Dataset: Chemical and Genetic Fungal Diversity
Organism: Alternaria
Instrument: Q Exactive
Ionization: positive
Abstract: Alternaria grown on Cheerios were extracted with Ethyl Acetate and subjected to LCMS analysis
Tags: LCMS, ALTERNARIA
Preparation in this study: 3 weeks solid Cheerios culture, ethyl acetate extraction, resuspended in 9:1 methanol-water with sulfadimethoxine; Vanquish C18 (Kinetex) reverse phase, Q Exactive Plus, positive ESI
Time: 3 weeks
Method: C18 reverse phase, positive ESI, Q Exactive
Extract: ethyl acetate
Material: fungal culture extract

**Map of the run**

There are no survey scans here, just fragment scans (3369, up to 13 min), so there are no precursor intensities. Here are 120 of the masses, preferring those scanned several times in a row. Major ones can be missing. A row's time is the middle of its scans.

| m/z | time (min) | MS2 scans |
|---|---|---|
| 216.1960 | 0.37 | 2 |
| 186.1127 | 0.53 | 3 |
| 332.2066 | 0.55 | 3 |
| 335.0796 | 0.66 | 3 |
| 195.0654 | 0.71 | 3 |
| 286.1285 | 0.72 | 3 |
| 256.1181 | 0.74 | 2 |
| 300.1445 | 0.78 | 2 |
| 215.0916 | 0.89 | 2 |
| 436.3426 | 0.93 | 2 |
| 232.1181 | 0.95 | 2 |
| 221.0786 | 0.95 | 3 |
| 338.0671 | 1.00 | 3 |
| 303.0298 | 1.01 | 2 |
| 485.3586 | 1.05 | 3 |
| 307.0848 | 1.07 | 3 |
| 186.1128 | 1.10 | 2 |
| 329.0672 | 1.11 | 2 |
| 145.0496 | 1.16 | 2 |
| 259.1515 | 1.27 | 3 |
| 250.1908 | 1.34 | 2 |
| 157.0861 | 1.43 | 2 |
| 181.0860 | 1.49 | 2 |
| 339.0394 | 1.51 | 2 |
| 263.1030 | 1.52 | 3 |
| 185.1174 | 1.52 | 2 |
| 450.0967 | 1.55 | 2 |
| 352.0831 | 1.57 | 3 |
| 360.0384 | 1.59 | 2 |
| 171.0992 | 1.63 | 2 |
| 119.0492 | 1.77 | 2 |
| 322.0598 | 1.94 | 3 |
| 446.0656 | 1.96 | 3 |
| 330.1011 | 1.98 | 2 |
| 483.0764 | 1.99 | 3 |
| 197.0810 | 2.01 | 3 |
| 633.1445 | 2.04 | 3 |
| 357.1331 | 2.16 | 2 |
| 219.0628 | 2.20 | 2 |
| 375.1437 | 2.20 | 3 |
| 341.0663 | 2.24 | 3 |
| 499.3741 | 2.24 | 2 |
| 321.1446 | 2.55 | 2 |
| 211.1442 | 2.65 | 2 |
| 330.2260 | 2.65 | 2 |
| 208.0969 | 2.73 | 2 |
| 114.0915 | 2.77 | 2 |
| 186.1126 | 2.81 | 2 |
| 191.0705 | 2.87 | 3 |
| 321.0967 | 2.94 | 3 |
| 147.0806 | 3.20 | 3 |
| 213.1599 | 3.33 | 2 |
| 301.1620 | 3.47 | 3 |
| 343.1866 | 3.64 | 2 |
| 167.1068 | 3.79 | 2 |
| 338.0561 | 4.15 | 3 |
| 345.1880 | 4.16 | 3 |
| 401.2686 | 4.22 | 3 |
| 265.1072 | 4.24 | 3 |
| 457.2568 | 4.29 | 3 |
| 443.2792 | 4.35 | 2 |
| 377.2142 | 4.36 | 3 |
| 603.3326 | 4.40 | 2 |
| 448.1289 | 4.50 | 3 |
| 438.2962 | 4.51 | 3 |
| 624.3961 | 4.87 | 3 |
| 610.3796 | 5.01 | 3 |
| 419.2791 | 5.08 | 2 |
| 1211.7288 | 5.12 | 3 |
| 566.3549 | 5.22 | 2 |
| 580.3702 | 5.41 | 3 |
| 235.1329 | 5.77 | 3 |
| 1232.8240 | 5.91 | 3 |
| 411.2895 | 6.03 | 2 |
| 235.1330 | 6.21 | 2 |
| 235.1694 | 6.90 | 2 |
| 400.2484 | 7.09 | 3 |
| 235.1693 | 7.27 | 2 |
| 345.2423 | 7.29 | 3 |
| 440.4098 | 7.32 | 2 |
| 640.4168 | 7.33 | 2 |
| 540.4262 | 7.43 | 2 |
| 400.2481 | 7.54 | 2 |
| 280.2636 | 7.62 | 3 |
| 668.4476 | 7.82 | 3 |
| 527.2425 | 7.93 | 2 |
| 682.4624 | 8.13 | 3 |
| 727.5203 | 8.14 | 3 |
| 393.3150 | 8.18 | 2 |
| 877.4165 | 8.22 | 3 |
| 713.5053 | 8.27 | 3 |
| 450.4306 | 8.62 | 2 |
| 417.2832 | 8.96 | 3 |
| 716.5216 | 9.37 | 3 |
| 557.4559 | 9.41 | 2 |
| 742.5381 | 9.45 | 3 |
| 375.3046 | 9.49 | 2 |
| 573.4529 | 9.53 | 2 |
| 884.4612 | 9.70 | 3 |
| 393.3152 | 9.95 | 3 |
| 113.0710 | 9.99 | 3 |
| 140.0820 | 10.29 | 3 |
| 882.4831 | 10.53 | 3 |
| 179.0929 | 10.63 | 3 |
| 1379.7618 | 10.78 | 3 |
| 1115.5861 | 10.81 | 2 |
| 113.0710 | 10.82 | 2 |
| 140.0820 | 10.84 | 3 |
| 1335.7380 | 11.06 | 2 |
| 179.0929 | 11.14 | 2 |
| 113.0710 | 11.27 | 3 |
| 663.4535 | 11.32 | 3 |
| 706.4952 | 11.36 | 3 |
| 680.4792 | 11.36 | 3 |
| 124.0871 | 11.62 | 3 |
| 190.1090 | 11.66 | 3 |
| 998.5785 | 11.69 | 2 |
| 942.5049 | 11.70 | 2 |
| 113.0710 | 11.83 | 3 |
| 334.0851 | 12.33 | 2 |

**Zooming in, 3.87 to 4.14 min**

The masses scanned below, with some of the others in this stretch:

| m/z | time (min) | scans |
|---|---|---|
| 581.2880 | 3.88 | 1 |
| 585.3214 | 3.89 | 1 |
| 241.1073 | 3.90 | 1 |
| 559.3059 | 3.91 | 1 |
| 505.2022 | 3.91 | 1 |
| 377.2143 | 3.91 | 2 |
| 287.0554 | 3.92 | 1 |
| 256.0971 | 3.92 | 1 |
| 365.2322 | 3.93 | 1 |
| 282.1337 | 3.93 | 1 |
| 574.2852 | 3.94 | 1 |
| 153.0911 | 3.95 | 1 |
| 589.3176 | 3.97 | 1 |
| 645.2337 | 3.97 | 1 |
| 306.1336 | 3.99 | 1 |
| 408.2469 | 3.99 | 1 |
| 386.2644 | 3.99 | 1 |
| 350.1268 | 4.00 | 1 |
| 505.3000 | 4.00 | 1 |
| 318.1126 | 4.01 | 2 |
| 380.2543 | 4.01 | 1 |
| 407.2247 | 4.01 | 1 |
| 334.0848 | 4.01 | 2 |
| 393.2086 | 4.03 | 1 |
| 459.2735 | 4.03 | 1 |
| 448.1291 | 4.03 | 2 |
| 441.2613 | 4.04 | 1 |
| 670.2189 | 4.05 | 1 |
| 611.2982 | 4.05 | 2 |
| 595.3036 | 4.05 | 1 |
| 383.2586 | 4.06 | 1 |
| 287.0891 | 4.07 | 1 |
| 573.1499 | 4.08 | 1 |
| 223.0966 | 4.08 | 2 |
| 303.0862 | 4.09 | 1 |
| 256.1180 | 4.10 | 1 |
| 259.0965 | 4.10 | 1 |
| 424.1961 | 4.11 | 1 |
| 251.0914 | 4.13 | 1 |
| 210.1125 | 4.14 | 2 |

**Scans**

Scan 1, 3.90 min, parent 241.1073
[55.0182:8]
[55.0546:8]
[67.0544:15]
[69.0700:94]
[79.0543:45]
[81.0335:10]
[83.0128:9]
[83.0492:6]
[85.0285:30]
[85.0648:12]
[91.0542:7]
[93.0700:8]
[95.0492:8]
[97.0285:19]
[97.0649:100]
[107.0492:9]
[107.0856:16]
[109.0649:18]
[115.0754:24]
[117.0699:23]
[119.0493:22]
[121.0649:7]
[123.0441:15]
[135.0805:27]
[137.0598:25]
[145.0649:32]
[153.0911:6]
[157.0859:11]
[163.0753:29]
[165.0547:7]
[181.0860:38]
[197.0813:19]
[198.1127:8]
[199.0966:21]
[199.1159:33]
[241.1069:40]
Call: C12H17O5+; most likely C12H16O5 as [M+H]+. No structure assigned.
Assigned peaks: 55.0182 C3H3O+; 55.0546 C4H7+; 67.0544 C5H7+; 69.0700 C5H9+; 79.0543 C6H7+; 81.0335 C5H5O+; 83.0128 C4H3O2+; 83.0492 C5H7O+; 85.0285 C4H5O2+; 85.0648 C5H9O+; 91.0542 C7H7+; 93.0700 C7H9+; 95.0492 C6H7O+; 97.0285 C5H5O2+; 97.0649 C6H9O+; 107.0492 C7H7O+; 107.0856 C8H11+; 109.0649 C7H9O+; 115.0754 C6H11O2+; 117.0699 C9H9+; 119.0493 C8H7O+; 121.0649 C8H9O+; 123.0441 C7H7O2+; 135.0805 C9H11O+; 137.0598 C8H9O2+; 145.0649 C10H9O+; 153.0911 C9H13O2+ loss of C3H4O3; 157.0859 C8H13O3+ loss of C4H4O2; 163.0753 C10H11O2+ loss of C2H6O3; 165.0547 C9H9O3+ loss of C3H8O2; 181.0860 C10H13O3+ loss of C2H4O2; 197.0813 C10H13O4+ loss of C2H4O; 199.0966 C10H15O4+ loss of C2H2O; 241.1069 C12H17O5+ (precursor)
Ranked candidates for C12H16O5 [M+H]+: 0.10 CC(=O)OC1CCC(C)OC(=O)C=CC2OC21; 0.03 Modiolide E, CC(=O)OC1C=CC(O)C=CC(=O)OC(C)C1; 0.87 something else

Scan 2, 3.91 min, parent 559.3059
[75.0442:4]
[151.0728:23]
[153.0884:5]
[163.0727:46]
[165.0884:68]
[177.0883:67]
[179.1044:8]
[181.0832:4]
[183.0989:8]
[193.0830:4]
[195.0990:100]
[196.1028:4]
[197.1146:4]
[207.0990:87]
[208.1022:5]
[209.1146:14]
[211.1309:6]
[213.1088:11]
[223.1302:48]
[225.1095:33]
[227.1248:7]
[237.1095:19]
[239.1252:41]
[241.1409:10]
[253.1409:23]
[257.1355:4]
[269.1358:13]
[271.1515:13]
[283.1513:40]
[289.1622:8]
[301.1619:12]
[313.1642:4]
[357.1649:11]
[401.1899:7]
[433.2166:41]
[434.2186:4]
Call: Not annotated.

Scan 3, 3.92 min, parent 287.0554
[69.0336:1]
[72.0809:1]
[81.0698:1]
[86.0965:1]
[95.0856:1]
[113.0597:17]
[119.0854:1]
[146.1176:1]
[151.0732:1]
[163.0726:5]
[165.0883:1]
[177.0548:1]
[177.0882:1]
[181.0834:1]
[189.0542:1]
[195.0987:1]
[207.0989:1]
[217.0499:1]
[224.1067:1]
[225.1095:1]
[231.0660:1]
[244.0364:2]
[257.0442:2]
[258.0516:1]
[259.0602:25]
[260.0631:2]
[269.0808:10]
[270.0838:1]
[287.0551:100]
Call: Ion formula probably C15H11O6+.

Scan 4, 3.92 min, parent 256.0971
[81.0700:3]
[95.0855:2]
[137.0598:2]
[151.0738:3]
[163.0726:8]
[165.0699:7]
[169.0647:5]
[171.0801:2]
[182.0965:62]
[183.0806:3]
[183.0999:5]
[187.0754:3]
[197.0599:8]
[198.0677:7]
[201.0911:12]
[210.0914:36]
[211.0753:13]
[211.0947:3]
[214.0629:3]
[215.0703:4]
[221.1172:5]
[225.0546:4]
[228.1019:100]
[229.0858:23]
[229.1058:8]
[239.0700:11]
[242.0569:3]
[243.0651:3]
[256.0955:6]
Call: Ion formula C15H14NO3+; adduct and structure open.
Assigned peaks: 165.0699 C13H9+ loss of C2H5NO3; 169.0647 C12H9O+ loss of C3H5NO2; 182.0965 C13H12N+ loss of C2H2O3; 197.0599 C13H9O2+ loss of C2H5NO; 201.0911 C13H13O2+ loss of C2HNO; 210.0914 C14H12NO+ loss of CH2O2; 211.0753 C14H11O2+ loss of CH3NO; 215.0703 C13H11O3+ loss of C2H3N; 228.1019 C14H14NO2+ loss of CO; 229.0858 C14H13O3+ loss of HCN; 239.0700 C15H11O3+ loss of NH3; 256.0955 C15H14NO3+ (precursor)

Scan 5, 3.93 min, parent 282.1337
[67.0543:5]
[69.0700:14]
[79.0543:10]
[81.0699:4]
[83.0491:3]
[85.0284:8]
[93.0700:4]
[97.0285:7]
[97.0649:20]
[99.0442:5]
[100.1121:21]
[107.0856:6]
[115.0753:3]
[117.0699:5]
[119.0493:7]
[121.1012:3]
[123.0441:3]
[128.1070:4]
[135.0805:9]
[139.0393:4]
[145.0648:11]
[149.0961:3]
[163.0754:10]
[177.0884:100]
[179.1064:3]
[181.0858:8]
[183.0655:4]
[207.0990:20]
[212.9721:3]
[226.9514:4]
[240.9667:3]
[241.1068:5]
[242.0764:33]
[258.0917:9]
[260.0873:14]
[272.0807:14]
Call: Ion formula C14H20NO5+; adduct and structure open. Some main peaks are unassigned, so the spectrum may be mixed.

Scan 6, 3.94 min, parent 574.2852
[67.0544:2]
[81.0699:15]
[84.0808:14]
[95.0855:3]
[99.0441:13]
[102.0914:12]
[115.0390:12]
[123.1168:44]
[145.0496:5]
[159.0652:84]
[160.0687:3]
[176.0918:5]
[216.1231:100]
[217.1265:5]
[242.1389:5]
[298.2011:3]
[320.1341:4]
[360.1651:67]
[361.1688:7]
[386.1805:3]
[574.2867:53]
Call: Ion formula probably C27H44NO12+.
Assigned peaks: 81.0699 C6H9+; 84.0808 C5H10N+; 99.0441 C5H7O2+; 102.0914 C5H12NO+; 115.0390 C5H7O3+; 123.1168 C9H15+; 145.0496 C6H9O4+; 159.0652 C7H11O4+; 176.0918 C7H14NO4+; 216.1231 C10H18NO4+; 242.1389 C12H20NO4+; 360.1651 C16H26NO8+; 574.2867 C27H44NO12+ (precursor)

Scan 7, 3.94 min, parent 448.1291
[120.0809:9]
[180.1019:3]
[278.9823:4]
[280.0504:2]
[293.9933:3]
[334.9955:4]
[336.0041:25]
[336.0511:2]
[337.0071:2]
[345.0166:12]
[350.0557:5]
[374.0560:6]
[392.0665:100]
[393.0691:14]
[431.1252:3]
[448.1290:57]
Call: Reads as metal adduct ion.

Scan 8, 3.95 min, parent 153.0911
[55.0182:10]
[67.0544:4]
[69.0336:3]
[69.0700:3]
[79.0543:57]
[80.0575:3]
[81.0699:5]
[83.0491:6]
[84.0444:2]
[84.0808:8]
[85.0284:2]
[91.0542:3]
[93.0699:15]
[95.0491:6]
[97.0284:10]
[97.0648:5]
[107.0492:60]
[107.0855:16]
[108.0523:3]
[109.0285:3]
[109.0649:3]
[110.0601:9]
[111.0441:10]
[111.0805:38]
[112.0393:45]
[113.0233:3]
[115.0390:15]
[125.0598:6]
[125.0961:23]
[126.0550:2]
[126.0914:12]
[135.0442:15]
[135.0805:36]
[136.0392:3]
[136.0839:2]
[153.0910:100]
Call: Losses from the precursor: H2O to 135.0805, CO to 125.0961, C2H2O to 111.0805, C2H6O to 107.0492. Low-mass fragments fit 135.0805 C9H11O+, 125.0961 C8H13O+, 125.0598 C7H9O2+, 111.0805 C7H11O+, 111.0441 C6H7O2+, 110.0601 C6H8NO+, 109.0649 C7H9O+, 107.0855 C8H11+, 107.0492 C7H7O+, 97.0648 C6H9O+, 97.0284 C5H5O2+, 95.0491 C6H7O+, 93.0699 C7H9+, 84.0808 C5H10N+, 83.0491 C5H7O+, 81.0699 C6H9+, 79.0543 C6H7+, 67.0544 C5H7+, 55.0182 C3H3O+.

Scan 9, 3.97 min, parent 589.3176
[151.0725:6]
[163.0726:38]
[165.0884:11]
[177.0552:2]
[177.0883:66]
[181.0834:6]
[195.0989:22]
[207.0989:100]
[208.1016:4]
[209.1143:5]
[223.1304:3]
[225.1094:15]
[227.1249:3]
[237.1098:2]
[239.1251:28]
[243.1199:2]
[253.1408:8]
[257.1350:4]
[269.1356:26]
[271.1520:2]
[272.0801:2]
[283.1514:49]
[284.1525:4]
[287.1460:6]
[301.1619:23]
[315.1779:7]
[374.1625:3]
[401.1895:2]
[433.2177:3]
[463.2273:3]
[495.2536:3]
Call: Not annotated.

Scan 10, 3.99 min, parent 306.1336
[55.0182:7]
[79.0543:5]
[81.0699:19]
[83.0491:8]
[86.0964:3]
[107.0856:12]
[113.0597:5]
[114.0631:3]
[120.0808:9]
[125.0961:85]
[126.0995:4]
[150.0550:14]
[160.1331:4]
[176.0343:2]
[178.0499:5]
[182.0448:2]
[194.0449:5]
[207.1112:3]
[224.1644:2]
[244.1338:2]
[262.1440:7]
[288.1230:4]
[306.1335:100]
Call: Ion formula C16H20NO5+; adduct and structure open.
Assigned peaks: 55.0182 C3H3O+; 79.0543 C6H7+; 81.0699 C6H9+; 83.0491 C5H7O+; 107.0856 C8H11+; 113.0597 C6H9O2+; 120.0808 C8H10N+; 125.0961 C8H13O+; 150.0550 C8H8NO2+; 178.0499 C9H8NO3+; 194.0449 C9H8NO4+; 262.1440 C15H20NO3+ loss of CO2; 288.1230 C16H18NO4+ loss of H2O; 306.1335 C16H20NO5+ (precursor)

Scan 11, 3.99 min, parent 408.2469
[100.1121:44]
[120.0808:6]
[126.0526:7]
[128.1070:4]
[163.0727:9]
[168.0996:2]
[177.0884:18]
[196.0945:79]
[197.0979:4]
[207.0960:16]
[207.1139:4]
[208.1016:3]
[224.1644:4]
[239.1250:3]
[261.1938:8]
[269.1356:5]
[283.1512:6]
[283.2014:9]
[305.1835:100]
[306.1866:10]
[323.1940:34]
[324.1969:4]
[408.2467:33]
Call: C19H35N3NaO5+; most likely C19H35N3O5 as [M+Na]+. No structure assigned. Likely class: Carboxylic acids and derivatives.
Assigned peaks: 100.1121 C6H14N+; 120.0808 C8H10N+; 126.0526 C4H9NNaO2+; 163.0727 C8H12NaO2+; 177.0884 C9H14NaO2+; 196.0945 C8H15NNaO3+; 261.1938 C14H26N2NaO+; 269.1356 C12H22NaO5+; 283.1512 C13H24NaO5+; 283.2014 C15H27N2O3+; 305.1835 C15H26N2NaO3+; 323.1940 C15H28N2NaO4+ loss of C4H7NO; 408.2467 C19H35N3NaO5+ (precursor)

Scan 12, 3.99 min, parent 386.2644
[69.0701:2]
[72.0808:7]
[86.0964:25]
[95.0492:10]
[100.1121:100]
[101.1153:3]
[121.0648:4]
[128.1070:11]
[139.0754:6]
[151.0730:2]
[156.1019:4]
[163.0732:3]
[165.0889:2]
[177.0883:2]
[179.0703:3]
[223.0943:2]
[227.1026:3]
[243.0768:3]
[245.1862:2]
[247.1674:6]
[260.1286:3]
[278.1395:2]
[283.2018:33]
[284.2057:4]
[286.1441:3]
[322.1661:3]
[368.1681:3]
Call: Comes out with scan 11, and the two masses fit one molecule, C19H35N3O5, as [M+Na]+ there and [M+H]+ here. So this ion is probably C19H36N3O5+.
Assigned peaks: 72.0808 C4H10N+; 86.0964 C5H12N+; 95.0492 C6H7O+; 100.1121 C6H14N+; 121.0648 C8H9O+; 128.1070 C7H14NO+; 139.0754 C8H11O2+; 156.1019 C8H14NO2+; 283.2018 C15H27N2O3+

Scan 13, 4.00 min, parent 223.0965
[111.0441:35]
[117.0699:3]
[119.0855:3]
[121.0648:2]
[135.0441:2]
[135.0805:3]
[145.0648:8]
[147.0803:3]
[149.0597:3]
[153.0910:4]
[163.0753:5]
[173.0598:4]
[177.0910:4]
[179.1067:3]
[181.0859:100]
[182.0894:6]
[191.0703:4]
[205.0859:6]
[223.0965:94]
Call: Ion formula C12H15O4+; adduct and structure open.
Assigned peaks: 111.0441 C6H7O2+; 145.0648 C10H9O+ loss of C2H6O3; 153.0910 C9H13O2+ loss of C3H2O2; 163.0753 C10H11O2+ loss of C2H4O2; 181.0859 C10H13O3+ loss of C2H2O; 191.0703 C11H11O3+ loss of CH4O; 205.0859 C12H13O3+ loss of H2O; 223.0965 C12H15O4+ (precursor)

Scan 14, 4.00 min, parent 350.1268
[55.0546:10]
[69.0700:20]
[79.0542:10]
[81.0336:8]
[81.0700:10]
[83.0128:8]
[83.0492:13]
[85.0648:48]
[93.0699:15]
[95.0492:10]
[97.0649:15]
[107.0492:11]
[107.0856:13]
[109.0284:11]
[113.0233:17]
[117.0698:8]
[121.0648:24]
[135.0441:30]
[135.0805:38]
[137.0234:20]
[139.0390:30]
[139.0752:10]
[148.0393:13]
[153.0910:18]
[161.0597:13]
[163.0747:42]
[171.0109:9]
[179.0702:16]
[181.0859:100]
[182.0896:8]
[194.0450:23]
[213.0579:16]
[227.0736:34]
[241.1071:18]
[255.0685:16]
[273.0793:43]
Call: C14H24NO7S+; most likely C14H20O7S as [M+NH4]+. No structure assigned.
Assigned peaks: 55.0546 C4H7+; 69.0700 C5H9+; 79.0542 C6H7+; 81.0336 C5H5O+; 81.0700 C6H9+; 83.0128 C4H3O2+; 83.0492 C5H7O+; 85.0648 C5H9O+; 93.0699 C7H9+; 95.0492 C6H7O+; 97.0649 C6H9O+; 107.0492 C7H7O+; 107.0856 C8H11+; 109.0284 C6H5O2+; 113.0233 C5H5O3+; 117.0698 C9H9+; 121.0648 C8H9O+; 135.0441 C8H7O2+; 135.0805 C9H11O+; 137.0234 C7H5O3+; 139.0390 C7H7O3+; 139.0752 C8H11O2+; 153.0910 C9H13O2+; 161.0597 C10H9O2+; 163.0747 C10H11O2+; 171.0109 C7H7O3S+; 179.0702 C10H11O3+; 181.0859 C10H13O3+; 213.0579 C10H13O3S+; 227.0736 C11H15O3S+; 241.1071 C12H17O5+; 255.0685 C12H15O4S+; 273.0793 C12H17O5S+ loss of C2H7NO2

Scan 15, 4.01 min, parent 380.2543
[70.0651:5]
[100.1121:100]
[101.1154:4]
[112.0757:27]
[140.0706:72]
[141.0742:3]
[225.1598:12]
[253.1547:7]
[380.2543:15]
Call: Ion formula C20H34N3O4+; adduct and structure open.
Assigned peaks: 70.0651 C4H8N+; 100.1121 C6H14N+; 112.0757 C6H10NO+; 140.0706 C7H10NO2+; 225.1598 C12H21N2O2+; 253.1547 C13H21N2O3+; 380.2543 C20H34N3O4+ (precursor)

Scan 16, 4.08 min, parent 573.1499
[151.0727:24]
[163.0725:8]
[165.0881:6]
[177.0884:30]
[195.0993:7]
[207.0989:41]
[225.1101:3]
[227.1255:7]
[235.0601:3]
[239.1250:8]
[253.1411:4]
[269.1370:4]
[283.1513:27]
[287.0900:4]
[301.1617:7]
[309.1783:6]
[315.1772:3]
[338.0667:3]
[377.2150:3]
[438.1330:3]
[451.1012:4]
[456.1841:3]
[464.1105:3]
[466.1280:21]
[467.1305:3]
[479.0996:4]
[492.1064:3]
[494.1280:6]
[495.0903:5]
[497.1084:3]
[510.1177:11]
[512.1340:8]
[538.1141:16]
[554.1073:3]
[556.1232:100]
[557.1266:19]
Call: Ion formula probably C30H25N2O10+. Another ion of the same compound would help confirm this.
Assigned peaks: 466.1280 C28H20NO6+; 510.1177 C29H20NO8+ loss of CH5NO2; 512.1340 C29H22NO8+ loss of CH3NO2; 538.1141 C30H20NO9+ loss of H2O + NH3; 556.1232 C30H22NO10+ loss of NH3

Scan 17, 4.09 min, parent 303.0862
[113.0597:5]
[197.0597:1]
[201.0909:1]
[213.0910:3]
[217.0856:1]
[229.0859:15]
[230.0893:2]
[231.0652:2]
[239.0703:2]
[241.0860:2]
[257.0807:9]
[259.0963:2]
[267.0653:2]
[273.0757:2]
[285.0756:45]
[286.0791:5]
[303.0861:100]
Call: C16H15O6+; most likely C16H14O6 as [M+H]+. No structure assigned.
Assigned peaks: 113.0597 C6H9O2+; 213.0910 C14H13O2+ loss of C2H2O4; 229.0859 C14H13O3+ loss of C2H2O3; 241.0860 C15H13O3+ loss of CH2O3; 257.0807 C15H13O4+ loss of CH2O2; 259.0963 C15H15O4+ loss of CO2; 273.0757 C15H13O5+ loss of CH2O; 285.0756 C16H13O5+ loss of H2O; 303.0861 C16H15O6+ (precursor)

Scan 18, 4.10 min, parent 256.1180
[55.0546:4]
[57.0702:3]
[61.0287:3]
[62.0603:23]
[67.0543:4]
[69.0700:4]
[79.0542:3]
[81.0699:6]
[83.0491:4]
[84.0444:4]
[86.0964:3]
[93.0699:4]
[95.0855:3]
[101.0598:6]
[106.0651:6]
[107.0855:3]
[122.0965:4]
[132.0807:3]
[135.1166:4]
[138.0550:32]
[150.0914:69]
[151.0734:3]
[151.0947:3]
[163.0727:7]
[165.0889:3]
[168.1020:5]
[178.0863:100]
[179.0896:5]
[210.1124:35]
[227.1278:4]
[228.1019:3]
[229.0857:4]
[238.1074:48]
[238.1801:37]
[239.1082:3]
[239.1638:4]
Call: C12H18NO5+; most likely C12H17NO5 as [M+H]+. No structure assigned.
Assigned peaks: 62.0603 C2H8NO+; 81.0699 C6H9+; 84.0444 C4H6NO+; 101.0598 C5H9O2+; 106.0651 C7H8N+; 138.0550 C7H8NO2+; 150.0914 C9H12NO+; 168.1020 C9H14NO2+ loss of C3H4O3; 178.0863 C10H12NO2+ loss of C2H6O3; 210.1124 C11H16NO3+ loss of CH2O2; 238.1074 C12H16NO4+ loss of H2O

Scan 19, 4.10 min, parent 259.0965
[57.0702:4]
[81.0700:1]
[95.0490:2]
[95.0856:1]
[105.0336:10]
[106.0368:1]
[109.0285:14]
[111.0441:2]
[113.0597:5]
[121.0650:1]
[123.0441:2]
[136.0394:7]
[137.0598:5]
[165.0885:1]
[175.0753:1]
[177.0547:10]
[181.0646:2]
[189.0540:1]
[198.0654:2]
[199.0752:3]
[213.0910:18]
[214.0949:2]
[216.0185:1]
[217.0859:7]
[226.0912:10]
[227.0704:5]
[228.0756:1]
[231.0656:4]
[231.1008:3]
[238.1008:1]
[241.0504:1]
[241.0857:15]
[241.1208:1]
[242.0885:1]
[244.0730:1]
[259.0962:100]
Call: Ion formula C15H15O4+; adduct and structure open.
Assigned peaks: 57.0702 C4H9+; 81.0700 C6H9+; 95.0490 C6H7O+; 95.0856 C7H11+; 105.0336 C7H5O+; 109.0285 C6H5O2+; 111.0441 C6H7O2+; 113.0597 C6H9O2+; 121.0650 C8H9O+; 123.0441 C7H7O2+; 137.0598 C8H9O2+; 175.0753 C11H11O2+ loss of C4H4O2; 177.0547 C10H9O3+ loss of C5H6O; 181.0646 C13H9O+ loss of C2H6O3; 189.0540 C11H9O3+ loss of C4H6O; 199.0752 C13H11O2+ loss of C2H4O2; 213.0910 C14H13O2+ loss of CH2O2; 217.0859 C13H13O3+ loss of C2H2O; 227.0704 C14H11O3+ loss of CH4O; 231.0656 C13H11O4+ loss of C2H4; 231.1008 C14H15O3+ loss of CO; 241.0857 C15H13O3+ loss of H2O; 259.0962 C15H15O4+ (precursor)

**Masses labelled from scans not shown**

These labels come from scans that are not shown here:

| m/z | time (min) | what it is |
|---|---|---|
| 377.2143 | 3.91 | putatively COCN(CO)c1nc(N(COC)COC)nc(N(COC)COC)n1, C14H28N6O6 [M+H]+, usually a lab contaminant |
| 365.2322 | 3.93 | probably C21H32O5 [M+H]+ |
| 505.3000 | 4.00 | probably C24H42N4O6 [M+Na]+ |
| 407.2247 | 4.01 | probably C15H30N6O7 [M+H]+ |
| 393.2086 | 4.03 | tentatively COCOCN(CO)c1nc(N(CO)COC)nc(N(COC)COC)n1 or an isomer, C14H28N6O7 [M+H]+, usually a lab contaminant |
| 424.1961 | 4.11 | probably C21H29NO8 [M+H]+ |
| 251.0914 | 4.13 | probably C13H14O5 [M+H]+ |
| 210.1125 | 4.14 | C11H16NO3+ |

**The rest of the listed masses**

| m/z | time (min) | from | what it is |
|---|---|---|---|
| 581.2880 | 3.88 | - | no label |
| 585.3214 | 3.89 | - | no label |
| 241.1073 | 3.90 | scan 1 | probably C12H16O5 [M+H]+ |
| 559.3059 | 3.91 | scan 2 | no label |
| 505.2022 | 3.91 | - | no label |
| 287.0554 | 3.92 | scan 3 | tentatively C15H11O6+ |
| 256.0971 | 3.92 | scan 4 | C15H14NO3+ |
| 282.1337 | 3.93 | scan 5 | probably C14H20NO5+ (the spectrum may be mixed) |
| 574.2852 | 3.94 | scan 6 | tentatively C27H44NO12+ |
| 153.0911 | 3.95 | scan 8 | no label |
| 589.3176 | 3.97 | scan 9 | no label |
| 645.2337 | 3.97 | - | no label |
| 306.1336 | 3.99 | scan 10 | C16H20NO5+ |
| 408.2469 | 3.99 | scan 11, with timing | probably [M+Na]+ of the molecule that gives 386.2644 (C19H35N3O5) |
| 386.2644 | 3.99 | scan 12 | probably C19H35N3O5 [M+H]+ |
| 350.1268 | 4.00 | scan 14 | probably C14H20O7S [M+NH4]+ |
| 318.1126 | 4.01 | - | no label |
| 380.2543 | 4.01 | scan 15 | C20H34N3O4+ |
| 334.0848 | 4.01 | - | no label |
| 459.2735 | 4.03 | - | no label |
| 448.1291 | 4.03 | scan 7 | probably a metal adduct ion |
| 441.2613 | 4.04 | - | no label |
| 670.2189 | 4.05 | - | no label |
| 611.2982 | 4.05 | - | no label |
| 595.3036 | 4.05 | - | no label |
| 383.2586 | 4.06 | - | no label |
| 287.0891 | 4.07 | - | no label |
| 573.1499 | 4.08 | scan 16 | tentatively C30H25N2O10+ |
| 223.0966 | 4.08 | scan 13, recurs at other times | C12H15O4+ (perhaps background, or a peak's tail) |
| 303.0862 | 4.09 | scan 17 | probably C16H14O6 [M+H]+ |
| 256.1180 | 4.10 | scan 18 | probably C12H17NO5 [M+H]+ |
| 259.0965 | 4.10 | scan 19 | C15H15O4+ |

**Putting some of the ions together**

- At 3.99 min, 2 masses probably come from one molecule, C19H35N3O5: 386.2644 [M+H]+ and 408.2469 [M+Na]+.